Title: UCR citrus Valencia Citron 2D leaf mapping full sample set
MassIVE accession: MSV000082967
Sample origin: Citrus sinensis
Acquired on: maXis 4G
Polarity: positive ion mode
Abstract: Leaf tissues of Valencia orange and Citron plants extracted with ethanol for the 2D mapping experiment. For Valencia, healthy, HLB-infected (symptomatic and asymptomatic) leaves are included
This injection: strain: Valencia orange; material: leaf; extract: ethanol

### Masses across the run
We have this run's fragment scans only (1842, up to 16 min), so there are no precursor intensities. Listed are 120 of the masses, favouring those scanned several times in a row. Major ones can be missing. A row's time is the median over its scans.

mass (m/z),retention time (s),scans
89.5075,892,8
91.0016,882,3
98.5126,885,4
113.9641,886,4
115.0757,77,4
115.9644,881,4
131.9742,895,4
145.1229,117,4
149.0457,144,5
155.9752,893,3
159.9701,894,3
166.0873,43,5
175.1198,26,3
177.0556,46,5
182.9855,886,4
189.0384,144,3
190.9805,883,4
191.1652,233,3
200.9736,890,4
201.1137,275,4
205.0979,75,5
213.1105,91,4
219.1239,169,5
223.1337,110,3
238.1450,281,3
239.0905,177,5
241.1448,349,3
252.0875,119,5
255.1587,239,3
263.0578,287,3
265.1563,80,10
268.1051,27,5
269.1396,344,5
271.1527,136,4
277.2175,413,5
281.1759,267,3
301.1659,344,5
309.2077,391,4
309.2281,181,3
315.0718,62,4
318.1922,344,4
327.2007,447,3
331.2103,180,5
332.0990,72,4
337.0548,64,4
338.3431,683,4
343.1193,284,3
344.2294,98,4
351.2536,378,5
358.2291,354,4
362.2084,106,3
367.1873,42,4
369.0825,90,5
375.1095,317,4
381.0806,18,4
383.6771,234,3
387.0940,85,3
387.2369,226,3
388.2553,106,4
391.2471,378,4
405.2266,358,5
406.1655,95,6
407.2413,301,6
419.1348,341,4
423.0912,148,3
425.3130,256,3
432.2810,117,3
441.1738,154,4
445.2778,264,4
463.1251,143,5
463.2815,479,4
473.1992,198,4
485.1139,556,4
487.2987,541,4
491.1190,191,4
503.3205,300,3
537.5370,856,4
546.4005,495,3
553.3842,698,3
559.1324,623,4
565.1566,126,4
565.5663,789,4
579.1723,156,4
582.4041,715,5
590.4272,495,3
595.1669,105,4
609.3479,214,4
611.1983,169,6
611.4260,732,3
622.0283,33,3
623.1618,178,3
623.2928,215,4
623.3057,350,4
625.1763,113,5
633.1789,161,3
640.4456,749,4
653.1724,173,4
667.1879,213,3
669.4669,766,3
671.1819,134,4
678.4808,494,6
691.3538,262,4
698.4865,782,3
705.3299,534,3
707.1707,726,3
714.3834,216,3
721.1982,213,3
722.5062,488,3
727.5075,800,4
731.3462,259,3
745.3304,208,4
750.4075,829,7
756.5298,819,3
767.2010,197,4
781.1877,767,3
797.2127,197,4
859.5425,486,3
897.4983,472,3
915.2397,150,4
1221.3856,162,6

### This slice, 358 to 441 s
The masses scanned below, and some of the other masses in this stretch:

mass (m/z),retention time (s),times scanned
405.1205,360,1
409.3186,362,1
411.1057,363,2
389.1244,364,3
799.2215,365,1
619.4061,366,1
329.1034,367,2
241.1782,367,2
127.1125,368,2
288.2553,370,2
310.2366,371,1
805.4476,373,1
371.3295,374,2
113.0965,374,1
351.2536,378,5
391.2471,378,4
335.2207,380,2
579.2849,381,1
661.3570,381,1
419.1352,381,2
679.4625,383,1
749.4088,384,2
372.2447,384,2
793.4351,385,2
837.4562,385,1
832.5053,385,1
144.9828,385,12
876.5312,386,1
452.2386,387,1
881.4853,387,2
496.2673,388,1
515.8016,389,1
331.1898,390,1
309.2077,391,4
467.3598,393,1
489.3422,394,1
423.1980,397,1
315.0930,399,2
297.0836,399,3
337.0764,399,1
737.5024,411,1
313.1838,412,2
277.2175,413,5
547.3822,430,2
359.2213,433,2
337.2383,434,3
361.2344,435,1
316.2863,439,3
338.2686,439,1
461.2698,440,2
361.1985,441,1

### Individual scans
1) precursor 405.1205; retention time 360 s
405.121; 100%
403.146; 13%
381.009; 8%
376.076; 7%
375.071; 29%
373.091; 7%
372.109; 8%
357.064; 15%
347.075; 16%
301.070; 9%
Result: Best ion formula, uncertain: C20H21O9+.

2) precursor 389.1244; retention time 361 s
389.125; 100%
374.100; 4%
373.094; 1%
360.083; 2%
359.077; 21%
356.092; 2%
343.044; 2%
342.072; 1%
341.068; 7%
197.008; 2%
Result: [M+H]+ of 5-Demethylnobiletin (C20H20O8); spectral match. COc1ccc(-c2cc(=O)c3c(O)c(OC)c(OC)c(OC)c3o2)cc1OC.
Assigned peaks: 197.008: C8H5O6+ | 341.068: C18H13O7+ | 359.077: C18H15O8+ loss of C2H6 | 373.094: C19H17O8+ loss of CH4 | 374.100: C19H18O8+• | 389.125: C20H21O8+ (precursor)

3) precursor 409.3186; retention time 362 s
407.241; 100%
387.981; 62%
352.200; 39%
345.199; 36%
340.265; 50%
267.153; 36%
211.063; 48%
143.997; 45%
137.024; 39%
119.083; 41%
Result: Best ion formula, uncertain: C21H45O7+. This scan alone may not settle the call. Some main peaks are unassigned, so the spectrum may be mixed.

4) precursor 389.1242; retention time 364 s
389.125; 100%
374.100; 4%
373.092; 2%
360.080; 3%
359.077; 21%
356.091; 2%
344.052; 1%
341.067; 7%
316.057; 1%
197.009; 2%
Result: [M+H]+ of 5-Demethylnobiletin (C20H20O8); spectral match. COc1ccc(-c2cc(=O)c3c(O)c(OC)c(OC)c(OC)c3o2)cc1OC. Compound class: Flavonoids.
Assigned peaks: 197.009: C8H5O6+ | 341.067: C18H13O7+ | 359.077: C18H15O8+ loss of C2H6 | 373.092: C19H17O8+ loss of CH4 | 374.100: C19H18O8+• | 389.125: C20H21O8+ (precursor)

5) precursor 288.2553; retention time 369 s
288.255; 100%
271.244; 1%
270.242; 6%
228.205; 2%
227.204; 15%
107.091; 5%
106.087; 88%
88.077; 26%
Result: Lauryl diethanolamide, CCCCCCCCCCCC(=O)N(CCO)CCO or a close isomer (C16H33NO3, [M+H]+). Estimated probability 0.99. Class: Fatty Acyls.
Assigned peaks: 88.077: C4H10NO+ | 106.087: C4H12NO2+ | 270.242: C16H32NO2+ loss of H2O | 288.255: C16H34NO3+ (precursor)
Chance of each structure for C16H33NO3 [M+H]+: Lauryl diethanolamide, CCCCCCCCCCCC(=O)N(CCO)CCO, p=16% | other, p=84%

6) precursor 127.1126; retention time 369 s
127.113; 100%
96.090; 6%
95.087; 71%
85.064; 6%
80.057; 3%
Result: The ion is C8H15O+. Estimated probability 0.96.
Assigned peaks: 85.064: C5H9O+ loss of C3H6 | 95.087: C7H11+ loss of CH4O | 127.113: C8H15O+ (precursor)

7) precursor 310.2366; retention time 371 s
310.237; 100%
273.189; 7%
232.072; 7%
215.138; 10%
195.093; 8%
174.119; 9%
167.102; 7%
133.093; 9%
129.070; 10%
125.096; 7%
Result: Elutes with scan 5, and the two masses fit one molecule, C16H33NO3, as [M+H]+ there and [M+Na]+ here. The ion is then C16H33NNaO3+.

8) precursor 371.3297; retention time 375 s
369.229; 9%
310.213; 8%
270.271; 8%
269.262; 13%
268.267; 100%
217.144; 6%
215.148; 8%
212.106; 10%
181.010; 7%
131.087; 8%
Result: Best ion formula, uncertain: C21H43N2O3+. This scan alone may not settle the call. Estimated probability 0.72.
Assigned peaks: 131.087: C10H11+ | 268.267: C17H34NO+

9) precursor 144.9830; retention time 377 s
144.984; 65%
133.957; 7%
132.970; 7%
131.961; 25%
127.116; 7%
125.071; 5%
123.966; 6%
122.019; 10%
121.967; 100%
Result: Likely inorganic or metal-containing ion. Estimated probability 0.80.

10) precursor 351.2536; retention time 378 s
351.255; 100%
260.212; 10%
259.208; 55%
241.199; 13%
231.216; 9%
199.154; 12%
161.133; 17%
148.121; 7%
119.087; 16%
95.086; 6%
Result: C21H35O4+; most likely C21H34O4 as [M+H]+. No structure assigned. Estimated probability 0.71.
Assigned peaks: 95.086: C7H11+ | 119.087: C9H11+ | 161.133: C12H17+ | 259.208: C18H27O+ loss of C3H8O3 | 351.255: C21H35O4+ (precursor)

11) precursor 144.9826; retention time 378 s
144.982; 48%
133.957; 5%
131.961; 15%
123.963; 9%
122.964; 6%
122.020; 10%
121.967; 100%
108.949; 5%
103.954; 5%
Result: Likely inorganic or metal-containing ion. Estimated probability 0.80.

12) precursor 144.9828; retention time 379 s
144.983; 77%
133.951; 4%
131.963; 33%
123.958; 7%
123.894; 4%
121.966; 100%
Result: Best ion formula, uncertain: C5H2N2NaS+. This scan alone may not settle the call. Some main peaks are unassigned, so the spectrum may be mixed.

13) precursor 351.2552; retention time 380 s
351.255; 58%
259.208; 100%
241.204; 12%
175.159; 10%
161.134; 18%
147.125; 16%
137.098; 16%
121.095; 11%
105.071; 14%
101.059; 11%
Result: Best ion formula, uncertain: C21H35O4+. Estimated probability 0.59.
Assigned peaks: 105.071: C8H9+ | 161.134: C12H17+ | 259.208: C18H27O+ loss of C3H8O3 | 351.255: C21H35O4+ (precursor)

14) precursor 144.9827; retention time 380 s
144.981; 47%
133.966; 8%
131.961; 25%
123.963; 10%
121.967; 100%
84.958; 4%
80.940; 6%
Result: Likely inorganic or metal-containing ion. Estimated probability 0.80.

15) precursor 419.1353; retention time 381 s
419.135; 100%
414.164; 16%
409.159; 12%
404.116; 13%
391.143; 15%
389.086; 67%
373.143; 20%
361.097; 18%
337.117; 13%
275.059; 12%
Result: C21H23O9+; most likely C21H22O9 as [M+H]+. No structure assigned.

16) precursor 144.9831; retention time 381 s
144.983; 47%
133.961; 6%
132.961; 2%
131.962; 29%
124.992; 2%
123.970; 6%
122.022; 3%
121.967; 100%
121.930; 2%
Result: Likely inorganic or metal-containing ion. Estimated probability 0.80.

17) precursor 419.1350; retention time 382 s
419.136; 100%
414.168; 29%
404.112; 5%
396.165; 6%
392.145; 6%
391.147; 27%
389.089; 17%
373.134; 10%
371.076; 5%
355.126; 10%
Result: Best ion formula, uncertain: C21H23O9+. This scan alone may not settle the call.

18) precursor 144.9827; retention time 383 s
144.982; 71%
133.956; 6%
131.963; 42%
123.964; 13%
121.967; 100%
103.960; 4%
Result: Likely inorganic or metal-containing ion. Estimated probability 0.80.

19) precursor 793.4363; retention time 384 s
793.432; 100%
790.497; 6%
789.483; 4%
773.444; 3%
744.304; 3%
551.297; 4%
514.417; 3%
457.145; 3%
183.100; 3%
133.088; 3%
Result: No formula scored well. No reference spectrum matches.

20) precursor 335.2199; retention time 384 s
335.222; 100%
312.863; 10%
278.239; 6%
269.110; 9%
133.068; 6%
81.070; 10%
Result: Best ion formula, uncertain: C18H32NaO4+.

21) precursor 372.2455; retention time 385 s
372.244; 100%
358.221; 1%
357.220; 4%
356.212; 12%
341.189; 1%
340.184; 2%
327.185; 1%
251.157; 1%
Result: [M]+ of Gentian violet cation (C25H30N3); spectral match. CN(C)c1ccc(C(=C2C=CC(=[N+](C)C)C=C2)c2ccc(N(C)C)cc2)cc1. Compound class: Benzene and substituted derivatives.
Assigned peaks: 251.157: C17H19N2+ | 356.212: C24H26N3+ loss of CH4 | 357.220: C24H27N3+• | 372.244: C25H30N3+ (precursor)

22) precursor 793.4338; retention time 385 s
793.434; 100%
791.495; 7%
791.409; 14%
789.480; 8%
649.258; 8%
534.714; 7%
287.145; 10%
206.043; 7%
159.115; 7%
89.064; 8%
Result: No formula scored well. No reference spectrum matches.

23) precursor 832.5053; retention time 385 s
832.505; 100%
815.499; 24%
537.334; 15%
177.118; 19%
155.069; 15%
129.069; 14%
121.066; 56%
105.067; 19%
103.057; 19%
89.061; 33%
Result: No formula scored well. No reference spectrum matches.

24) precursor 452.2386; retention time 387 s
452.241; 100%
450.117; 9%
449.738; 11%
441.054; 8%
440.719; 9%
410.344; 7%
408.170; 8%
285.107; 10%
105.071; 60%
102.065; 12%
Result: No formula scored well. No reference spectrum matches.

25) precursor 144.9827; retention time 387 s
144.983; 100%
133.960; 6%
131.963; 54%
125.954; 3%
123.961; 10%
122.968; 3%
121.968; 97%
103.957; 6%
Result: Likely inorganic or metal-containing ion. Estimated probability 0.80.

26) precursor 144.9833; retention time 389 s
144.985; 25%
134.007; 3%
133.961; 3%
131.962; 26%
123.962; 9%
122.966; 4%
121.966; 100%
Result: Best ion formula, uncertain: C5H2N2NaS+. This scan alone may not settle the call. Some main peaks are unassigned, so the spectrum may be mixed.

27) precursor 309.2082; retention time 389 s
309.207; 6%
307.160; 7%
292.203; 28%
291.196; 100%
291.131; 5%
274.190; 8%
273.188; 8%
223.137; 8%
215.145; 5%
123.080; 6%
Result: Best ion formula, uncertain: C18H29O4+. Estimated probability 0.57.
Assigned peaks: 123.080: C8H11O+ | 215.145: C15H19O+ | 273.188: C18H25O2+ loss of 2 H2O | 291.196: C18H27O3+ loss of H2O | 292.203: C18H28O3+• | 309.207: C18H29O4+ (precursor)

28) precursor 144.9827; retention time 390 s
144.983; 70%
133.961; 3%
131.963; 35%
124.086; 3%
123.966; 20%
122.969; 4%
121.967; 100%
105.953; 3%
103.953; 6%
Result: Likely inorganic or metal-containing ion. Estimated probability 0.80.

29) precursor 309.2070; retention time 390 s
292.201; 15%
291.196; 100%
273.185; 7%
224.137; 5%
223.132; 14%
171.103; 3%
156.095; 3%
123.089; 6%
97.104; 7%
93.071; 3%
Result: C18H29O4+; most likely C18H28O4 as [M+H]+. No structure assigned. Estimated probability 0.82.
Assigned peaks: 273.185: C18H25O2+ loss of 2 H2O | 291.196: C18H27O3+ loss of H2O

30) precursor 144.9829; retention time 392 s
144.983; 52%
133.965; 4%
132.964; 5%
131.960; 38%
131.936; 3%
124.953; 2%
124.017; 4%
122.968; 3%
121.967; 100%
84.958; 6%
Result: Likely inorganic or metal-containing ion. Estimated probability 0.80.

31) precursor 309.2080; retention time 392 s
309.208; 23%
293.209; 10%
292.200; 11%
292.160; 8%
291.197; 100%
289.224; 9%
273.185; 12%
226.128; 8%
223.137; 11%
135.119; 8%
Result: Best ion formula, uncertain: C18H29O4+. Estimated probability 0.59.
Assigned peaks: 273.185: C18H25O2+ loss of 2 H2O | 291.197: C18H27O3+ loss of H2O | 309.208: C18H29O4+ (precursor)

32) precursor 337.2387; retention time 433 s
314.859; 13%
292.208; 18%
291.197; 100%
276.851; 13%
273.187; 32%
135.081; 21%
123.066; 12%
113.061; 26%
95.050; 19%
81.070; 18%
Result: The ion is C20H33O4+. Estimated probability 0.98.
Assigned peaks: 81.070: C6H9+ | 95.050: C6H7O+ | 123.066: C4H11O4+ | 135.081: C9H11O+ | 273.187: C18H25O2+ | 291.197: C18H27O3+ loss of C2H6O

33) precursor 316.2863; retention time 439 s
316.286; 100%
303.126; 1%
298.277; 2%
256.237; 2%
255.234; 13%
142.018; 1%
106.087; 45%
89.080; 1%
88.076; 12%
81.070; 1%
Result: [M+H]+ of C18H37NO3; probably N,N-bis(2-hydroxyethyl)tetradecanamide, CCCCCCCCCCCCCC(=O)N(CCO)CCO or a near isomer. Estimated probability 0.73. Class: Fatty Acyls.
Assigned peaks: 88.076: C4H10NO+ | 106.087: C4H12NO2+ | 255.234: C16H31O2+ loss of C2H7NO | 298.277: C18H36NO2+ loss of H2O | 316.286: C18H38NO3+ (precursor)

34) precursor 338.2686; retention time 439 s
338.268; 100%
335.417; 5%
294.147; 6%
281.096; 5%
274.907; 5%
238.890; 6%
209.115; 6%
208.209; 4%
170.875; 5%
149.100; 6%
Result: Comes out with scan 33, and together they fit one molecule, C18H37NO3, as [M+H]+ there and [M+Na]+ here. The ion is then C18H37NNaO3+.

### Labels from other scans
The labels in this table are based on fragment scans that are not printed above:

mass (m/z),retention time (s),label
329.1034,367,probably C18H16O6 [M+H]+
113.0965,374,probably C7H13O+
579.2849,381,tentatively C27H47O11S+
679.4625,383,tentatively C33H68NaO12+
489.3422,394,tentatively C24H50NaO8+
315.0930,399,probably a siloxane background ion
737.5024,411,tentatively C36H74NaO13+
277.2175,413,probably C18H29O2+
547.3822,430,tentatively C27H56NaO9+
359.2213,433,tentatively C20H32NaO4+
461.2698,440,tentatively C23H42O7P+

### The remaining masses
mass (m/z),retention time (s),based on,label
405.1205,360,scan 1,tentatively C20H21O9+
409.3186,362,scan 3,tentatively C21H45O7+ (the spectrum may be mixed)
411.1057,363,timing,probably [M+Na]+ of the molecule that gives 389.1244 (putatively 5-Demethylnobiletin)
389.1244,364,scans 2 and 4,"putatively 5-Demethylnobiletin, C20H20O8 [M+H]+"
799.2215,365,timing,probably [2M+Na]+ of the molecule that gives 389.1244 (putatively 5-Demethylnobiletin)
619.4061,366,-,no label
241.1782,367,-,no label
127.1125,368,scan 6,C8H15O+
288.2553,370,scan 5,"Lauryl diethanolamide or an isomer, C16H33NO3 [M+H]+, usually a lab contaminant"
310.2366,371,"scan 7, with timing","probably [M+Na]+ of the molecule that gives 288.2553 (Lauryl diethanolamide or an isomer), usually a lab contaminant"
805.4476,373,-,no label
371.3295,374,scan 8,tentatively C21H43N2O3+
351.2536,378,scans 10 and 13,probably C21H34O4 [M+H]+
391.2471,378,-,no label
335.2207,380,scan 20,tentatively C18H32NaO4+
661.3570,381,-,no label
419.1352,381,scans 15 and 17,probably C21H22O9 [M+H]+
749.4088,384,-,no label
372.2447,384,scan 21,"putatively Gentian violet cation, C25H30N3 [M]+, usually a lab contaminant"
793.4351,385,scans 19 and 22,no label
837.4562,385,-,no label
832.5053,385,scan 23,no label
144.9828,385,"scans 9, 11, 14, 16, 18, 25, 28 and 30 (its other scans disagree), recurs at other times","probably an inorganic or metal-containing ion (perhaps background, or a peak's tail)"
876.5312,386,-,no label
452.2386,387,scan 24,no label
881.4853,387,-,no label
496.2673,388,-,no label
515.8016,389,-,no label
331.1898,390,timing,probably [M+Na]+ of the molecule that gives 309.2077 (C18H28O4)
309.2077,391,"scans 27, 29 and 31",probably C18H28O4 [M+H]+
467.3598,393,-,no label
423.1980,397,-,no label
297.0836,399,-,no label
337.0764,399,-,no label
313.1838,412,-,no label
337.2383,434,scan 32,C20H33O4+
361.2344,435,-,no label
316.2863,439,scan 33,"likely N,N-bis(2-hydroxyethyl)tetradecanamide or an isomer, C18H37NO3 [M+H]+, usually a lab contaminant"
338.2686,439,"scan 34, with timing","probably [M+Na]+ of the molecule that gives 316.2863 (likely N,N-bis(2-hydroxyethyl)tetradecanamide or an isomer), usually a lab contaminant"
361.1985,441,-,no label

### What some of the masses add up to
- At 364 s, 3 masses probably come from one molecule, putatively 5-Demethylnobiletin (C20H20O8): 389.1244 [M+H]+, 411.1057 [M+Na]+ and 799.2215 [2M+Na]+.
- At 370 s, 2 masses probably come from one molecule, Lauryl diethanolamide or an isomer (C16H33NO3), usually a lab contaminant: 288.2553 [M+H]+ and 310.2366 [M+Na]+.
- At 391 s, 2 masses probably come from one molecule, C18H28O4: 309.2077 [M+H]+ and 331.1898 [M+Na]+.
- At 439 s, 2 masses probably come from one molecule, likely N,N-bis(2-hydroxyethyl)tetradecanamide or an isomer (C18H37NO3), usually a lab contaminant: 316.2863 [M+H]+ and 338.2686 [M+Na]+.